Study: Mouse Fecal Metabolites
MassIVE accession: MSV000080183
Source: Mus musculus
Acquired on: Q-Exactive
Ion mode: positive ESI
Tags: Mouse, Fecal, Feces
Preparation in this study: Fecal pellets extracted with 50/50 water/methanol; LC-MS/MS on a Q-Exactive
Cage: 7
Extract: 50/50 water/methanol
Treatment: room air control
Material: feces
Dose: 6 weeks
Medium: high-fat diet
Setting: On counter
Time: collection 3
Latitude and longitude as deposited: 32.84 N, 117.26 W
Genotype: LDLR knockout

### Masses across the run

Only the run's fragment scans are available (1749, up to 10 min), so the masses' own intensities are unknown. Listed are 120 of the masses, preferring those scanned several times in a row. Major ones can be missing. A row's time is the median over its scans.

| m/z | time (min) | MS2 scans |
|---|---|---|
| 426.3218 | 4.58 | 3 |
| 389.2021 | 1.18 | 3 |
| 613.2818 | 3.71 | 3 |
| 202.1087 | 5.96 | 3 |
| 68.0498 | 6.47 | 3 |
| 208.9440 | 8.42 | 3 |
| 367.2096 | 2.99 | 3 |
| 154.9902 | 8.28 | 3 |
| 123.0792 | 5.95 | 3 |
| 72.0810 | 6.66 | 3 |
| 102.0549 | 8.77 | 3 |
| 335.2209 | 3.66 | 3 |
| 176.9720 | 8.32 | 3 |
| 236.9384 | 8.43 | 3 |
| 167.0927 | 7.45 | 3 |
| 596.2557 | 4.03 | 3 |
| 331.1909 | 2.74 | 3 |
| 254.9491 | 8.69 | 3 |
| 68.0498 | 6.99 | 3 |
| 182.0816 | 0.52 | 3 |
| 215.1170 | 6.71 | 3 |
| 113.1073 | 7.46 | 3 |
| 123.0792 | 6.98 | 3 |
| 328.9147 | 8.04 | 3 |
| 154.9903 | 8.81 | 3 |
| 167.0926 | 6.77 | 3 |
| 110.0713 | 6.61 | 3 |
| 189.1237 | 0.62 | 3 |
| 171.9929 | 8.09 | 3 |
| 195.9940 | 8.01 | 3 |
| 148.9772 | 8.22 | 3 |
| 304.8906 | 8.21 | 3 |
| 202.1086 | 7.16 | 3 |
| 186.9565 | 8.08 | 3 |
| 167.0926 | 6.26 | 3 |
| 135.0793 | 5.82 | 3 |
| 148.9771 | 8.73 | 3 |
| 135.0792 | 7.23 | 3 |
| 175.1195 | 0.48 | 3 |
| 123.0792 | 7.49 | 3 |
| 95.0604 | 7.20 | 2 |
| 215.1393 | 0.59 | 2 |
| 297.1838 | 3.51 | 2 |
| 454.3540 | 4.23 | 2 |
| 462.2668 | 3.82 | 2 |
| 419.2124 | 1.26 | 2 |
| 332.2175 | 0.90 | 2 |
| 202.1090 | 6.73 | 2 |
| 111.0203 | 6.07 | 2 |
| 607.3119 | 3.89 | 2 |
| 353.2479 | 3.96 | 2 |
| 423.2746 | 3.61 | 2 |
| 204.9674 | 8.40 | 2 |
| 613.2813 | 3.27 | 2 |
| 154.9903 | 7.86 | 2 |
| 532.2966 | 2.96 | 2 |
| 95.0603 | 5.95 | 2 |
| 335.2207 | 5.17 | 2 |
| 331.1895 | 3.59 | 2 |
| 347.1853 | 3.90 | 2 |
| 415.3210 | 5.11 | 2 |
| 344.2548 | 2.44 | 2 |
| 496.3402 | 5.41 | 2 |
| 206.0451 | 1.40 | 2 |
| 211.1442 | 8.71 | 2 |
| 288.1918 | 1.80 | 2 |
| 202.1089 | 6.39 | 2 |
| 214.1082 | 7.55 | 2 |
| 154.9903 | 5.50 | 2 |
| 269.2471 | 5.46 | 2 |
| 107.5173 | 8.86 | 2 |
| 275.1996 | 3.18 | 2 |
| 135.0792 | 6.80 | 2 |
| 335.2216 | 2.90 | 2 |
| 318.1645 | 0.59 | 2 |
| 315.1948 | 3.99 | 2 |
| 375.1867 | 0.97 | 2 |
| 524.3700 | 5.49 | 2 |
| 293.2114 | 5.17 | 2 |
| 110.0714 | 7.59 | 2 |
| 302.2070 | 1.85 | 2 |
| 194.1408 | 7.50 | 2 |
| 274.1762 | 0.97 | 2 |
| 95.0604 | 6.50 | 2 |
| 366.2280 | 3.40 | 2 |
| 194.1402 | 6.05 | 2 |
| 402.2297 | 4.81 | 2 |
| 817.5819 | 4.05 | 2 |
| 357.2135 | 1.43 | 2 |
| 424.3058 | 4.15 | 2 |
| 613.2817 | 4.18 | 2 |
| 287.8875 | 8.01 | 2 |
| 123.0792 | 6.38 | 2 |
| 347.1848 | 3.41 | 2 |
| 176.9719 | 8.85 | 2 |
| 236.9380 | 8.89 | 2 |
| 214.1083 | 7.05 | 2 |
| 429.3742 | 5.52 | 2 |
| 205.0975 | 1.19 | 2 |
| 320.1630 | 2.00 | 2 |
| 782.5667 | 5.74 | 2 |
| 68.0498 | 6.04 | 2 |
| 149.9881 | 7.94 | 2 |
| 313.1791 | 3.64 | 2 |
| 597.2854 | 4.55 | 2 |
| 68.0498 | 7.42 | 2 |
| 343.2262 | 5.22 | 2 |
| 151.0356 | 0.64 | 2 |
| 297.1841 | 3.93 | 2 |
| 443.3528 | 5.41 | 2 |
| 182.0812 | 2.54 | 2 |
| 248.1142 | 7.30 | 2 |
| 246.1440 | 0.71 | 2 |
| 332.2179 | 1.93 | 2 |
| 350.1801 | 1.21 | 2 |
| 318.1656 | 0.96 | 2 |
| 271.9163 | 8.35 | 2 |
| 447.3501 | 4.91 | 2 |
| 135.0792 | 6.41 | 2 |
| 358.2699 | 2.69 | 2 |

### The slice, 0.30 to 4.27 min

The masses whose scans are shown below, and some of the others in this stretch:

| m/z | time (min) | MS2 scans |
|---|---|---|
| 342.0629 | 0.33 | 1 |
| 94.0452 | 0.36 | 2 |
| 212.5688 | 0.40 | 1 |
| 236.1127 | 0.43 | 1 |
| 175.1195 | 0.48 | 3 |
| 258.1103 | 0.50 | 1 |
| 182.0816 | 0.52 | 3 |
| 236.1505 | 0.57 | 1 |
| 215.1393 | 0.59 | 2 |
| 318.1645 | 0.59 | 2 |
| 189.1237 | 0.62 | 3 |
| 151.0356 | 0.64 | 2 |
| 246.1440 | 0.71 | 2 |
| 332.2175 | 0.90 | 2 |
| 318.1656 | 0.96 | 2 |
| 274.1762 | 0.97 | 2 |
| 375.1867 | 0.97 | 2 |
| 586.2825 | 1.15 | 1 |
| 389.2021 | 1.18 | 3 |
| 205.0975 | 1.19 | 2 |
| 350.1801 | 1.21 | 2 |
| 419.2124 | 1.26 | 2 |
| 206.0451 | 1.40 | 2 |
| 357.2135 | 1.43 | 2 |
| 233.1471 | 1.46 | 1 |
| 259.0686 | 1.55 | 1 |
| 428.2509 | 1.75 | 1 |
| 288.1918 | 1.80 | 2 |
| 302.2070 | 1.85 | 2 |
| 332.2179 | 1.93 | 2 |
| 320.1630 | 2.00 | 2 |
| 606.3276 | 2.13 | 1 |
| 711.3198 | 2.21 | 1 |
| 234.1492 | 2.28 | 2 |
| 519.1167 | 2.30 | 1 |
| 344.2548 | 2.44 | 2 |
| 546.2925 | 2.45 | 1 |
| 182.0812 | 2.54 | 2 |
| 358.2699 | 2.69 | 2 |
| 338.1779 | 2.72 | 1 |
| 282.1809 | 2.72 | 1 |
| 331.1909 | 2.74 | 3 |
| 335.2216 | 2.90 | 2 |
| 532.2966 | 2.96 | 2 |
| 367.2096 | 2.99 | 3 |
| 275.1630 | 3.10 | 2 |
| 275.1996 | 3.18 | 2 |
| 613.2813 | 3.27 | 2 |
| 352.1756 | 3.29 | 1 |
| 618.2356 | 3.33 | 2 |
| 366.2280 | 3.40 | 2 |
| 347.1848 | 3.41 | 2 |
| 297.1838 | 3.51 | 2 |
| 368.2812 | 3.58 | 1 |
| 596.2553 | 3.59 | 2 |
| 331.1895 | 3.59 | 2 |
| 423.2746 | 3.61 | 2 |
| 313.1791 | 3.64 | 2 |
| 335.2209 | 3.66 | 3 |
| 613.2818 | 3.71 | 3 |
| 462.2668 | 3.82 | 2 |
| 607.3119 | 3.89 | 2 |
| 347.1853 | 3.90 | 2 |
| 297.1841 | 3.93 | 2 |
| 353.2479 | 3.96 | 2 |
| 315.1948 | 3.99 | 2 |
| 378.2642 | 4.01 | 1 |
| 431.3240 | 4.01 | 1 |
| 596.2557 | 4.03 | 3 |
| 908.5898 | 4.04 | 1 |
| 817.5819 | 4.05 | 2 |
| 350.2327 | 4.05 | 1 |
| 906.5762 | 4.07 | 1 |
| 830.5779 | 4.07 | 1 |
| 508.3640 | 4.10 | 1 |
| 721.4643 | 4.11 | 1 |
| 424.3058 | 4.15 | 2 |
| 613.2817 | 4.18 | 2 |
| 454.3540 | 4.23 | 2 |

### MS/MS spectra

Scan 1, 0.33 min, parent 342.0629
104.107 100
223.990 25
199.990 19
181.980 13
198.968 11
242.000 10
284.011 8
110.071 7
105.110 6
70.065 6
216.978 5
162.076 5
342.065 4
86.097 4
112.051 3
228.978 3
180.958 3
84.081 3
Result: Small ions: 104.107 C5H14NO+, 70.065 C4H8N+. Commonly read as 104.107 (choline), though other structures fit.

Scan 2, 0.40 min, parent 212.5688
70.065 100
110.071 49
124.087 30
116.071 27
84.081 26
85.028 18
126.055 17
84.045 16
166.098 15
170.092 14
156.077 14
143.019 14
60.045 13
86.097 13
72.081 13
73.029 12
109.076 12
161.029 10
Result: Unknown.

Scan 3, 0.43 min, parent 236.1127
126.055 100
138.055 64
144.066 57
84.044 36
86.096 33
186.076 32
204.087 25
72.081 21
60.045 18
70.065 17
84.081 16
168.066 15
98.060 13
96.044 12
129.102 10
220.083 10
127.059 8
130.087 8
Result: Composition C9H18NO6+; not identified further. Class: Organooxygen compounds.
Peaks:
  60.045 C2H6NO+
  70.065 C4H8N+
  72.081 C4H10N+
  84.044 C4H6NO+
  84.081 C5H10N+
  86.096 C5H12N+
  96.044 C5H6NO+
  98.060 C5H8NO+
  126.055 C6H8NO2+
  130.087 C6H12NO2+
  138.055 C7H8NO2+
  144.066 C6H10NO3+ (loss of C3H8O3)
  168.066 C8H10NO3+
  186.076 C8H12NO4+
  204.087 C8H14NO5+ (loss of CH4O)
  220.083 C8H14NO6+ (loss of CH4)

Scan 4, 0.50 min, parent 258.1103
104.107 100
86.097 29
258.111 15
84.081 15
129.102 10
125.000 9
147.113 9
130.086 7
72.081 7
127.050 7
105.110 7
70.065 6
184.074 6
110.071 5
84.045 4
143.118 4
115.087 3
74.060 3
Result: Composition C8H21NO6P+; not identified further.
Peaks:
  70.065 C4H8N+
  72.081 C4H10N+
  84.045 C4H6NO+
  84.081 C5H10N+
  86.097 C5H12N+
  104.107 C5H14NO+
  125.000 C2H6O4P+
  130.086 C6H12NO2+
  184.074 C5H15NO4P+ (loss of C3H6O2)
  258.111 C8H21NO6P+ (precursor)

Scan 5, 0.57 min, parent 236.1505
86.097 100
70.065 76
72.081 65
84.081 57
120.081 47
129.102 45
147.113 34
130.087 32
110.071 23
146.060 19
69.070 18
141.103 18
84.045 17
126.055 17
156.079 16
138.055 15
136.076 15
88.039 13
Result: Small ions: 88.039 C3H6NO2+, 86.097 C5H12N+, 84.081 C5H10N+, 72.081 C4H10N+, 70.065 C4H8N+, 69.070 C5H9+. Commonly read as 86.097 (leucine or isoleucine immonium), 84.081 (lysine or pipecolate immonium), 70.065 (proline immonium), though other structures fit.

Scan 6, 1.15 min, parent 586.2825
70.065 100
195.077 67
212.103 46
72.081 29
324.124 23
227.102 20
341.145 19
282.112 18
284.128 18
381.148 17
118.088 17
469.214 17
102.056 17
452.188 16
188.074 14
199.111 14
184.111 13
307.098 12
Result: Likely formula C24H39N7O10 ([M+H]+, ion C24H40N7O10+).
Peaks:
  70.065 C4H8N+
  72.081 C4H10N+
  102.056 C4H8NO2+
  195.077 C9H11N2O3+
  199.111 C14H15O+
  212.103 C9H14N3O3+
  282.112 C17H16NO3+
  284.128 C17H18NO3+
  381.148 C14H25N2O10+
  452.188 C18H26N7O7+

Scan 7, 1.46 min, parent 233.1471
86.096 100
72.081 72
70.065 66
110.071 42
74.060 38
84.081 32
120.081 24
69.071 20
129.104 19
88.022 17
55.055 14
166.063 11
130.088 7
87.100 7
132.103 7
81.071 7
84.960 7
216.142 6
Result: Unassigned.

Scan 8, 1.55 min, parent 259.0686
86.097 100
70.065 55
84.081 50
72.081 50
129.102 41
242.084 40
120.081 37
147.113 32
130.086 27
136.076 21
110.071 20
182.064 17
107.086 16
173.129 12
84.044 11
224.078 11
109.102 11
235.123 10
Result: Composition C11H12N2NaO4+; not identified further. This ion alone may not settle the call.

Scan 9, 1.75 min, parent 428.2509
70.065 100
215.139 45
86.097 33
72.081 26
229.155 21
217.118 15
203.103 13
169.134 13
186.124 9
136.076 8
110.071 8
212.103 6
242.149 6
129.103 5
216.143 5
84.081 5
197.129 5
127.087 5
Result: Likely formula C19H33N5O6 ([M+H]+, ion C19H34N5O6+). Class: Polypeptides.
Peaks:
  70.065 C4H8N+
  72.081 C4H10N+
  84.081 C5H10N+
  86.097 C5H12N+
  110.071 C5H8N3+
  127.087 C6H11N2O+
  129.103 C6H13N2O+
  136.076 C8H10NO+
  169.134 C9H17N2O+
  186.124 C8H16N3O2+
  197.129 C10H17N2O2+
  203.103 C8H15N2O4+
  212.103 C9H14N3O3+
  215.139 C10H19N2O3+
  217.118 C9H17N2O4+
  229.155 C11H21N2O3+
  242.149 C11H20N3O3+
Chance of each structure for C19H33N5O6 [M+H]+:
  0.08 CC(C)C(NC(=O)C1CCCN1C(=O)C(NC(=O)C(N)CC(N)=O)C(C)C)C(=O)O (in silico)
  0.05 CC(N)C(=O)NC(C)C(=O)NC(C)C(=O)N1CCCC1C(=O)NC(C(=O)O)C(C)C
  0.87 not listed

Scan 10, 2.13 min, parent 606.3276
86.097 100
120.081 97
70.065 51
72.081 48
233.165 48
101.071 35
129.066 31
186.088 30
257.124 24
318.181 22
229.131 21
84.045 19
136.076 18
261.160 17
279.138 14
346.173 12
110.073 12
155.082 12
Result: Small ions: 120.081 C8H10N+, 101.071 C4H9N2O+, 86.097 C5H12N+, 84.045 C4H6NO+, 72.081 C4H10N+, 70.065 C4H8N+. Commonly read as 120.081 (phenylalanine immonium), 86.097 (leucine or isoleucine immonium), 84.045 (glutamate or glutamine fragment), though other structures fit.

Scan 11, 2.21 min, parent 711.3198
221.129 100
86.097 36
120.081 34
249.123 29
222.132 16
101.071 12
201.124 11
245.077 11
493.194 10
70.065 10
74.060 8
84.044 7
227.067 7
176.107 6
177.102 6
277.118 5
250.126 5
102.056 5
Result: Likely formula C31H46N6O13 ([M+H]+, ion C31H47N6O13+). Class: Carboxylic acids and derivatives.
Peaks:
  70.065 C4H8N+
  74.060 C3H8NO+
  84.044 C4H6NO+
  86.097 C5H12N+
  101.071 C4H9N2O+
  102.056 C4H8NO2+
  120.081 C8H10N+
  176.107 C11H14NO+
  177.102 C10H13N2O+
  201.124 C9H17N2O3+
  221.129 C12H17N2O2+
  249.123 C13H17N2O3+

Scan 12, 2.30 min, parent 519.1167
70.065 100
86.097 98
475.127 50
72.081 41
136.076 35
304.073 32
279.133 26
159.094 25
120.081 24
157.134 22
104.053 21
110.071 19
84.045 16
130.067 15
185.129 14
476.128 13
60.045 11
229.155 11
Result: Likely formula C20H24N4O9S ([M+Na]+, ion C20H24N4NaO9S+). This ion alone may not settle the call.
Peaks:
  60.045 C2H6NO+
  70.065 C4H8N+
  72.081 C4H10N+
  84.045 C4H6NO+
  86.097 C5H12N+
  104.053 C4H10NS+
  110.071 C5H8N3+
  120.081 C8H10N+
  136.076 C8H10NO+
  157.134 C8H17N2O+
  185.129 C9H17N2O2+
  475.127 C19H24N4NaO7S+ (loss of CO2)

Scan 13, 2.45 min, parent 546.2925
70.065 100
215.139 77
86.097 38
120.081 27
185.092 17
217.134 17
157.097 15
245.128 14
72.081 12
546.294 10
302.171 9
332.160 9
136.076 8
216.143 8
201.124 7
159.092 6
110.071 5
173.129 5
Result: Likely formula C27H39N5O7 ([M+H]+, ion C27H40N5O7+). Class: Polypeptides.
Peaks:
  70.065 C4H8N+
  72.081 C4H10N+
  86.097 C5H12N+
  110.071 C5H8N3+
  120.081 C8H10N+
  136.076 C8H10NO+
  157.097 C7H13N2O2+
  159.092 C10H11N2+
  173.129 C8H17N2O2+
  185.092 C8H13N2O3+
  201.124 C9H17N2O3+
  215.139 C10H19N2O3+
  217.134 C13H17N2O+
  245.128 C14H17N2O2+
  302.171 C13H24N3O5+
  332.160 C17H22N3O4+
  546.294 C27H40N5O7+ (precursor)
Chance of each structure for C27H39N5O7 [M+H]+:
  0.22 CC(C)C(NC(=O)C1CCCN1C(=O)C(CO)NC(=O)C1CCCN1C(=O)C(N)Cc1ccccc1)C(=O)O (in silico)
  0.78 not listed

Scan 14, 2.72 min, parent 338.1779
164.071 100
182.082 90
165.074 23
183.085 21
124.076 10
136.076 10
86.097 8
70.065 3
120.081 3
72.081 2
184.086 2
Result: Formula candidates: C18H28NO3S+, score 0.68. If right, neutral C18H27NO3S, [M+H]+. Under C18H28NO3S+: assigned product ions: 182.082 C9H12NO3+, 164.071 C9H10NO2+, 136.076 C8H10NO+, 124.076 C7H10NO+, 86.097 C5H12N+.

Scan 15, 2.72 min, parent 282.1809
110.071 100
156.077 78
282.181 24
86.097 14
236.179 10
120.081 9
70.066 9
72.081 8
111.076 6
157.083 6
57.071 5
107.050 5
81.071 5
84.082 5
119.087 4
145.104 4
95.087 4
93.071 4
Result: C14H23N3O3, [M+H]+: CCCCCCCC(=O)NC(Cc1c[nH]cn1)C(=O)O or an isomer (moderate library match).
Peaks:
  57.071 C4H9+
  81.071 C6H9+
  93.071 C7H9+
  95.087 C7H11+
  110.071 C5H8N3+
  156.077 C6H10N3O2+
  282.181 C14H24N3O3+ (precursor)

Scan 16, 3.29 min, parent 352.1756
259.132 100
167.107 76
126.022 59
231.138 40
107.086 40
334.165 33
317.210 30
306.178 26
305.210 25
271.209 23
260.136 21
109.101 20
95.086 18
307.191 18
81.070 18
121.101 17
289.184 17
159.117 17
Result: Best ion formula, uncertain: C18H26NO6+. This ion alone may not settle the call.
Peaks:
  81.070 C6H9+
  95.086 C7H11+
  107.086 C8H11+
  109.101 C8H13+
  121.101 C9H13+
  159.117 C12H15+
  167.107 C10H15O2+
  231.138 C15H19O2+
  259.132 C16H19O3+ (loss of C2H7NO3)
  334.165 C18H24NO5+ (loss of H2O)

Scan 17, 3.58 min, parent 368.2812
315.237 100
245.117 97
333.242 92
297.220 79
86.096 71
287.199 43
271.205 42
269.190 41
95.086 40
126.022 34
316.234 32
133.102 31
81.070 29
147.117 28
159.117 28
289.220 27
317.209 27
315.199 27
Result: Best ion formula, uncertain: C21H38NO4+.
Peaks:
  81.070 C6H9+
  86.096 C5H12N+
  95.086 C7H11+
  133.102 C10H13+
  147.117 C11H15+
  159.117 C12H15+
  269.190 C19H25O+
  271.205 C19H27O+
  287.199 C19H27O2+
  297.220 C21H29O+
  333.242 C21H33O3+ (loss of H2O + NH3)

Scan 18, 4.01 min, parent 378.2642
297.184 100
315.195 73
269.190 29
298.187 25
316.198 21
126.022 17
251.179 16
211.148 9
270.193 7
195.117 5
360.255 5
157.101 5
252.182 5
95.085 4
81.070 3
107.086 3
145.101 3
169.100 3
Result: Likely formula C22H32O4 ([M+NH4]+, ion C22H36NO4+). Class: Prenol lipids.
Peaks:
  157.101 C12H13+
  195.117 C15H15+
  251.179 C19H23+
  269.190 C19H25O+
  297.184 C20H25O2+
  315.195 C20H27O3+
  360.255 C22H34NO3+ (loss of H2O)

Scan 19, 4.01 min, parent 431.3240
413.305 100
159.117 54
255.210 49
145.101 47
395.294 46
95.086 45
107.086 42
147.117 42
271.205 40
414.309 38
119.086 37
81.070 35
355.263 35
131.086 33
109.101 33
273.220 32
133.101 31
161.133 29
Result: Best ion formula, uncertain: C26H43N2O3+. This ion alone may not settle the call.
Peaks:
  81.070 C6H9+
  95.086 C7H11+
  107.086 C8H11+
  109.101 C8H13+
  119.086 C9H11+
  131.086 C10H11+
  133.101 C10H13+
  145.101 C11H13+
  147.117 C11H15+
  159.117 C12H15+
  161.133 C12H17+
  255.210 C19H27+
  271.205 C19H27O+
  273.220 C19H29O+
  355.263 C24H35O2+ (loss of C2H8N2O)

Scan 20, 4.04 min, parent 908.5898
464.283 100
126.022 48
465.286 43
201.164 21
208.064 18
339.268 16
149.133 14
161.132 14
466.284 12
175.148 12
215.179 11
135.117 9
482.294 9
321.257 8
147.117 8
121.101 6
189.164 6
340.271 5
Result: Small ions: 161.132 C12H17+, 149.133 C11H17+, 147.117 C11H15+, 135.117 C10H15+, 121.101 C9H13+.

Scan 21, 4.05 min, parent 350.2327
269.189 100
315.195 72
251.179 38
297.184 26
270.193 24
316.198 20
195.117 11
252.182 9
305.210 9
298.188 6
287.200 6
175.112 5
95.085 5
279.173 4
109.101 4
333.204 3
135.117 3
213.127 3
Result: Tentatively CC(C)(O)c1ccc2c(c1)C(O)CC1C(C)(C(=O)O)CCCC21C or a related isomer (C20H28O4, [M+NH4]+).
Peaks:
  95.085 C7H11+
  175.112 C12H15O+
  251.179 C19H23+
  269.189 C19H25O+
  287.200 C19H27O2+ (loss of CH5NO2)
  297.184 C20H25O2+ (loss of 2 H2O + NH3)
  305.210 C19H29O3+ (loss of CH3NO)
  315.195 C20H27O3+ (loss of H2O + NH3)
Chance of each structure for C20H28O4 [M+NH4]+:
  0.28 CC(C)(O)c1ccc2c(c1)C(O)CC1C(C)(C(=O)O)CCCC21C
  0.12 CC(CO)c1ccc2c(c1)C(O)CC1C(C)(C(=O)O)CCCC21C
  0.05 1beta,7beta-Dihydroxydehydroabietic acid, CC(C)c1ccc2c(c1)C(O)CC1C(C)(C(=O)O)CCC(O)C21C
  0.03 CC(C)(O)c1ccc2c(c1)CCC1C(C)(C(=O)O)CCC(O)C21C
  0.03 CC(O)(CO)c1ccc2c(c1)CCC1C(C)(C(=O)O)CCCC21C
  0.49 not listed

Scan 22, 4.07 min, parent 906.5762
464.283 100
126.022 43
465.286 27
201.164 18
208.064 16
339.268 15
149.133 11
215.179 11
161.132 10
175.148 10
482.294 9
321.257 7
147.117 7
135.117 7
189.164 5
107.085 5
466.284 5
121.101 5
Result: Small ions: 161.132 C12H17+, 149.133 C11H17+, 147.117 C11H15+, 135.117 C10H15+.

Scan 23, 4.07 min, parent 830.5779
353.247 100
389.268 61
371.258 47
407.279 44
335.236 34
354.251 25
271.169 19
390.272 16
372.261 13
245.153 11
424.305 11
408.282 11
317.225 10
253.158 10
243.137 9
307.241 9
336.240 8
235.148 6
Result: Likely 3-alpha-7-beta-12-keto, CC(CCC(=O)O)C1CCC2C3C(O)CC4CC(O)CCC4(C)C3CC(=O)C12C or a close isomer (C24H38O5, [2M+NH4]+). Class: Steroids and steroid derivatives. This ion alone may not settle the call.
Peaks:
  235.148 C18H19+
  243.137 C16H19O2+
  245.153 C16H21O2+
  253.158 C18H21O+
  271.169 C18H23O2+
  307.241 C23H31+
  317.225 C24H29+
  335.236 C24H31O+
  353.247 C24H33O2+
  371.258 C24H35O3+
  389.268 C24H37O4+
  407.279 C24H39O5+
  424.305 C24H42NO5+

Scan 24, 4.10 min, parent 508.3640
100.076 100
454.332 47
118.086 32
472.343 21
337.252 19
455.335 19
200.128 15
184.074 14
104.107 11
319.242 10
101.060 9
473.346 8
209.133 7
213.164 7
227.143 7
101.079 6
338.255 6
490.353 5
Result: Val-CA, CC(C)C(NC(=O)CCC(C)C1CCC2C3C(O)CC4CC(O)CCC4(C)C3CC(O)C12C)C(=O)O or a close isomer (C29H49NO6, [M+H]+). Class: Steroids and steroid derivatives.
Peaks:
  100.076 C5H10NO+
  101.060 C5H9O2+
  104.107 C5H14NO+
  118.086 C5H12NO2+
  200.128 C10H18NO3+
  209.133 C16H17+
  213.164 C16H21+
  227.143 C16H19O+
  454.332 C29H44NO3+ (loss of 3 H2O)
  472.343 C29H46NO4+ (loss of 2 H2O)
  490.353 C29H48NO5+ (loss of H2O)

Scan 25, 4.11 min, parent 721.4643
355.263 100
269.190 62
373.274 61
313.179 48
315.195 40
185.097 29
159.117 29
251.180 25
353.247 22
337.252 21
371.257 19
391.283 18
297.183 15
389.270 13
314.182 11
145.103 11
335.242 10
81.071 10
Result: Best ion formula, uncertain: C44H65O8+. This ion alone may not settle the call.
Peaks:
  81.071 C6H9+
  159.117 C12H15+
  185.097 C13H13O+
  251.180 C19H23+
  269.190 C19H25O+
  297.183 C20H25O2+
  313.179 C20H25O3+
  315.195 C20H27O3+
  335.242 C17H35O6+
  337.252 C24H33O+
  353.247 C24H33O2+
  355.263 C24H35O2+
  371.257 C24H35O3+
  373.274 C24H37O3+
  389.270 C24H37O4+
  391.283 C24H39O4+

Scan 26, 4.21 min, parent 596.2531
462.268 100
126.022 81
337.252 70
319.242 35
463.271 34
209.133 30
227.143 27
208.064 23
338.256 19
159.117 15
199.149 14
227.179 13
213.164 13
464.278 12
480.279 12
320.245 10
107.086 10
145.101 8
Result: Tentatively 3-Sulfocholyltaurine, CC(CCC(=O)NCCS(=O)(=O)O)C1CCC2C3C(O)CC4CC(OS(=O)(=O)O)CCC4(C)C3CC(O)C12C or a related isomer (C26H45NO10S2, [M+H]+). Class: Steroids and steroid derivatives.
Peaks:
  107.086 C8H11+
  126.022 C2H8NO3S+
  145.101 C11H13+
  159.117 C12H15+
  199.149 C15H19+
  208.064 C7H14NO4S+
  209.133 C16H17+
  213.164 C16H21+
  227.143 C16H19O+
  227.179 C17H23+
  319.242 C24H31+
  337.252 C24H33O+
Chance of each structure for C26H45NO10S2 [M+H]+:
  0.40 3-Sulfocholyltaurine, CC(CCC(=O)NCCS(=O)(=O)O)C1CCC2C3C(O)CC4CC(OS(=O)(=O)O)CCC4(C)C3CC(O)C12C
  0.13 CC(CCC(=O)NCCS(=O)(=O)O)C1CCC2C3C(OS(=O)(=O)O)CC4CC(O)CCC4(C)C3CC(O)C12C
  0.06 CC(CCC(=O)NCCS(=O)(=O)O)C1CCC2C3C(OS(=O)(=O)O)C(O)C4CC(O)CCC4(C)C3CCC12C
  0.41 not listed

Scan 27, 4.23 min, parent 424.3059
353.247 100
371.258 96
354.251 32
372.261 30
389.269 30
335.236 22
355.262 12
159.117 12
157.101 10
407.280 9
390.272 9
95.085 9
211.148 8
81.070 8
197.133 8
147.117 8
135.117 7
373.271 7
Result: Elutes with scan 23, and the two masses fit one molecule, C24H38O5, as [2M+NH4]+ there and [M+NH4]+ here. Without that clue: Likely 3-Dehydrocholic acid, CC(CCC(=O)O)C1CCC2C3C(O)CC4CC(=O)CCC4(C)C3CC(O)C12C or a close isomer (C24H38O5, [M+NH4]+). Class: Steroids and steroid derivatives.
Peaks:
  81.070 C6H9+
  95.085 C7H11+
  135.117 C10H15+
  147.117 C11H15+
  157.101 C12H13+
  159.117 C12H15+
  197.133 C15H17+
  211.148 C16H19+
  335.236 C24H31O+
  353.247 C24H33O2+
  371.258 C24H35O3+ (loss of 2 H2O + NH3)
  389.269 C24H37O4+ (loss of H2O + NH3)
  407.280 C24H39O5+ (loss of NH3)
Chance of each structure for C24H38O5 [M+NH4]+:
  0.38 3-Dehydrocholic acid, CC(CCC(=O)O)C1CCC2C3C(O)CC4CC(=O)CCC4(C)C3CC(O)C12C
  0.62 not listed

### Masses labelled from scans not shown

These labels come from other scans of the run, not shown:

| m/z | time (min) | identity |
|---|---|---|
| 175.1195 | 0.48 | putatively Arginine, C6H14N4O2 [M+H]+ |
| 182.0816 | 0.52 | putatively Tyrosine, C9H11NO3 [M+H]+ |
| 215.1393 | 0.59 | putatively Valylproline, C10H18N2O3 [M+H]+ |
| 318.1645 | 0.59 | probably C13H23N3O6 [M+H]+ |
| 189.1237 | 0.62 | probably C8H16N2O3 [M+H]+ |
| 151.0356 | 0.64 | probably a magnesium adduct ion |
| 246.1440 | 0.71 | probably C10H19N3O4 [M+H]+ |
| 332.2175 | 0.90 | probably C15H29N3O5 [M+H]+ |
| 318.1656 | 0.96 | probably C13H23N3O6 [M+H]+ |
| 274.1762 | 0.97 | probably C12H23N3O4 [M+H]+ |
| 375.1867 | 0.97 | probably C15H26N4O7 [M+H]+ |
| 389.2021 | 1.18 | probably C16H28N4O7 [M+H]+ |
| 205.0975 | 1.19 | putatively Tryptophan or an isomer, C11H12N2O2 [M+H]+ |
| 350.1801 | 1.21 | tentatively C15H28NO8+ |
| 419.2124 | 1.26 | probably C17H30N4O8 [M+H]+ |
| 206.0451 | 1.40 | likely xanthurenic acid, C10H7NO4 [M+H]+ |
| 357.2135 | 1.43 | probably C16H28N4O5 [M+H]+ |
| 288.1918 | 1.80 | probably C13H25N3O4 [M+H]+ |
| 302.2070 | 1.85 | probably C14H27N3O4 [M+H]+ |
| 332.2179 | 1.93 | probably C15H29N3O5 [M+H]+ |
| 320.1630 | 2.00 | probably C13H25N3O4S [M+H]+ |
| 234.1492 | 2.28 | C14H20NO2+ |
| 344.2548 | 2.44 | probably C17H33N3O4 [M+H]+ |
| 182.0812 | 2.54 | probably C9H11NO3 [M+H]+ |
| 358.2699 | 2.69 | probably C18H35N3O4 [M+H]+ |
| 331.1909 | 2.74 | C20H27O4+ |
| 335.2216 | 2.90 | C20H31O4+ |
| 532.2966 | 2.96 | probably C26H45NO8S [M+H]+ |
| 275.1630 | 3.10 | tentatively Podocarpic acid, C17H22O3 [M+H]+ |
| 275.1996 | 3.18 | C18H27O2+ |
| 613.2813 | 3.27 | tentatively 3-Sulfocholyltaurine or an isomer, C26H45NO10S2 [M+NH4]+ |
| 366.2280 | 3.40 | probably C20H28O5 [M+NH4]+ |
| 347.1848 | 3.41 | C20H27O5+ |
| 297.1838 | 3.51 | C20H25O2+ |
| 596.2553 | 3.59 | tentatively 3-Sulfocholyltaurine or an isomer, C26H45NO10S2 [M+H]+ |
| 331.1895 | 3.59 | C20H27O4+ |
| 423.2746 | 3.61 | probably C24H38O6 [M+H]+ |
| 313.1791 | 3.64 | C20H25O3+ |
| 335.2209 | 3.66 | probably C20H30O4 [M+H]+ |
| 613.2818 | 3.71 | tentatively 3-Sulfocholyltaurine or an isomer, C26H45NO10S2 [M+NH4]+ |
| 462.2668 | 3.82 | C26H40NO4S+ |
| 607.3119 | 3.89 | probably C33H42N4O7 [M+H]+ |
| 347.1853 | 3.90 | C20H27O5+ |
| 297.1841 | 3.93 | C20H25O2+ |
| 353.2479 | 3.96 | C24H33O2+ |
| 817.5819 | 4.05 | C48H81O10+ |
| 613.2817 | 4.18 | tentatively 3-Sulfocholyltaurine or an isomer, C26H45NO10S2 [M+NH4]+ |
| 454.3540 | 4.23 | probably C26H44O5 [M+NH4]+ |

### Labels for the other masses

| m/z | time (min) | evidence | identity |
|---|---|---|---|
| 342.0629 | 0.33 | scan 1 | no label |
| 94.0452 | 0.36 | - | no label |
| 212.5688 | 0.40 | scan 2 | no label |
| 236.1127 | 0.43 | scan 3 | C9H18NO6+ |
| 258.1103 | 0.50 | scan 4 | C8H21NO6P+ |
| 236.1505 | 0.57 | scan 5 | no label |
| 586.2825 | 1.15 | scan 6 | probably C24H39N7O10 [M+H]+ |
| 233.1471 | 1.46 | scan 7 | no label |
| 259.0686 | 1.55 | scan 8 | probably C11H12N2NaO4+ |
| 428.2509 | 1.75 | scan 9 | probably C19H33N5O6 [M+H]+ |
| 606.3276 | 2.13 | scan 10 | no label |
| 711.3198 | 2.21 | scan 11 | probably C31H46N6O13 [M+H]+ |
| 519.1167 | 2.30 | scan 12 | probably C20H24N4O9S [M+Na]+ |
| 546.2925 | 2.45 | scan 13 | probably C27H39N5O7 [M+H]+ |
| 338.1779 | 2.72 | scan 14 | no label |
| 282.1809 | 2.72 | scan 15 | tentatively CCCCCCCC(=O)NC(Cc1c[nH]cn1)C(=O)O or an isomer, C14H23N3O3 [M+H]+ |
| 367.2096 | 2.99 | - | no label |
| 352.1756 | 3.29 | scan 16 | tentatively C18H26NO6+ |
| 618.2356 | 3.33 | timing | probably [M+Na]+ of the molecule that gives 613.2813 (tentatively 3-Sulfocholyltaurine or an isomer) |
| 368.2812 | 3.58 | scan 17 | tentatively C21H38NO4+ |
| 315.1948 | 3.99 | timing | probably [M+H-H2O]+ of the molecule that gives 350.2327 (C20H28O4) |
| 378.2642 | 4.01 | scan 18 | probably C22H32O4 [M+NH4]+ |
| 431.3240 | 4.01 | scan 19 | tentatively C26H43N2O3+ |
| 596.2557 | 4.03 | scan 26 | tentatively 3-Sulfocholyltaurine or an isomer, C26H45NO10S2 [M+H]+ |
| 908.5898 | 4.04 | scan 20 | no label |
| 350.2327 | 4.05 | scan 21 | tentatively CC(C)(O)c1ccc2c(c1)C(O)CC1C(C)(C(=O)O)CCCC21C or an isomer, C20H28O4 [M+NH4]+ |
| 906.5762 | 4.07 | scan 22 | no label |
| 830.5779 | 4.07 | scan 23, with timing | likely 3-alpha-7-beta-12-keto or an isomer, C24H38O5 [2M+NH4]+, though it may just be [2M+NH4]+ of the molecule that gives 424.3058 (likely 3-Dehydrocholic acid or an isomer) |
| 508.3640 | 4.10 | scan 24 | Val-CA or an isomer, C29H49NO6 [M+H]+ |
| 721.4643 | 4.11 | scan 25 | tentatively C44H65O8+ |
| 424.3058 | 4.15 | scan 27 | likely 3-Dehydrocholic acid or an isomer, C24H38O5 [M+NH4]+ |

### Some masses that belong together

- At 3.27 min, 2 masses probably come from one molecule, tentatively 3-Sulfocholyltaurine or an isomer (C26H45NO10S2): 613.2813 [M+NH4]+ and 618.2356 [M+Na]+.
- At 4.05 min, 2 masses probably come from one molecule, tentatively CC(C)(O)c1ccc2c(c1)C(O)CC1C(C)(C(=O)O)CCCC21C or an isomer (C20H28O4): 350.2327 [M+NH4]+ and 315.1948 [M+H-H2O]+.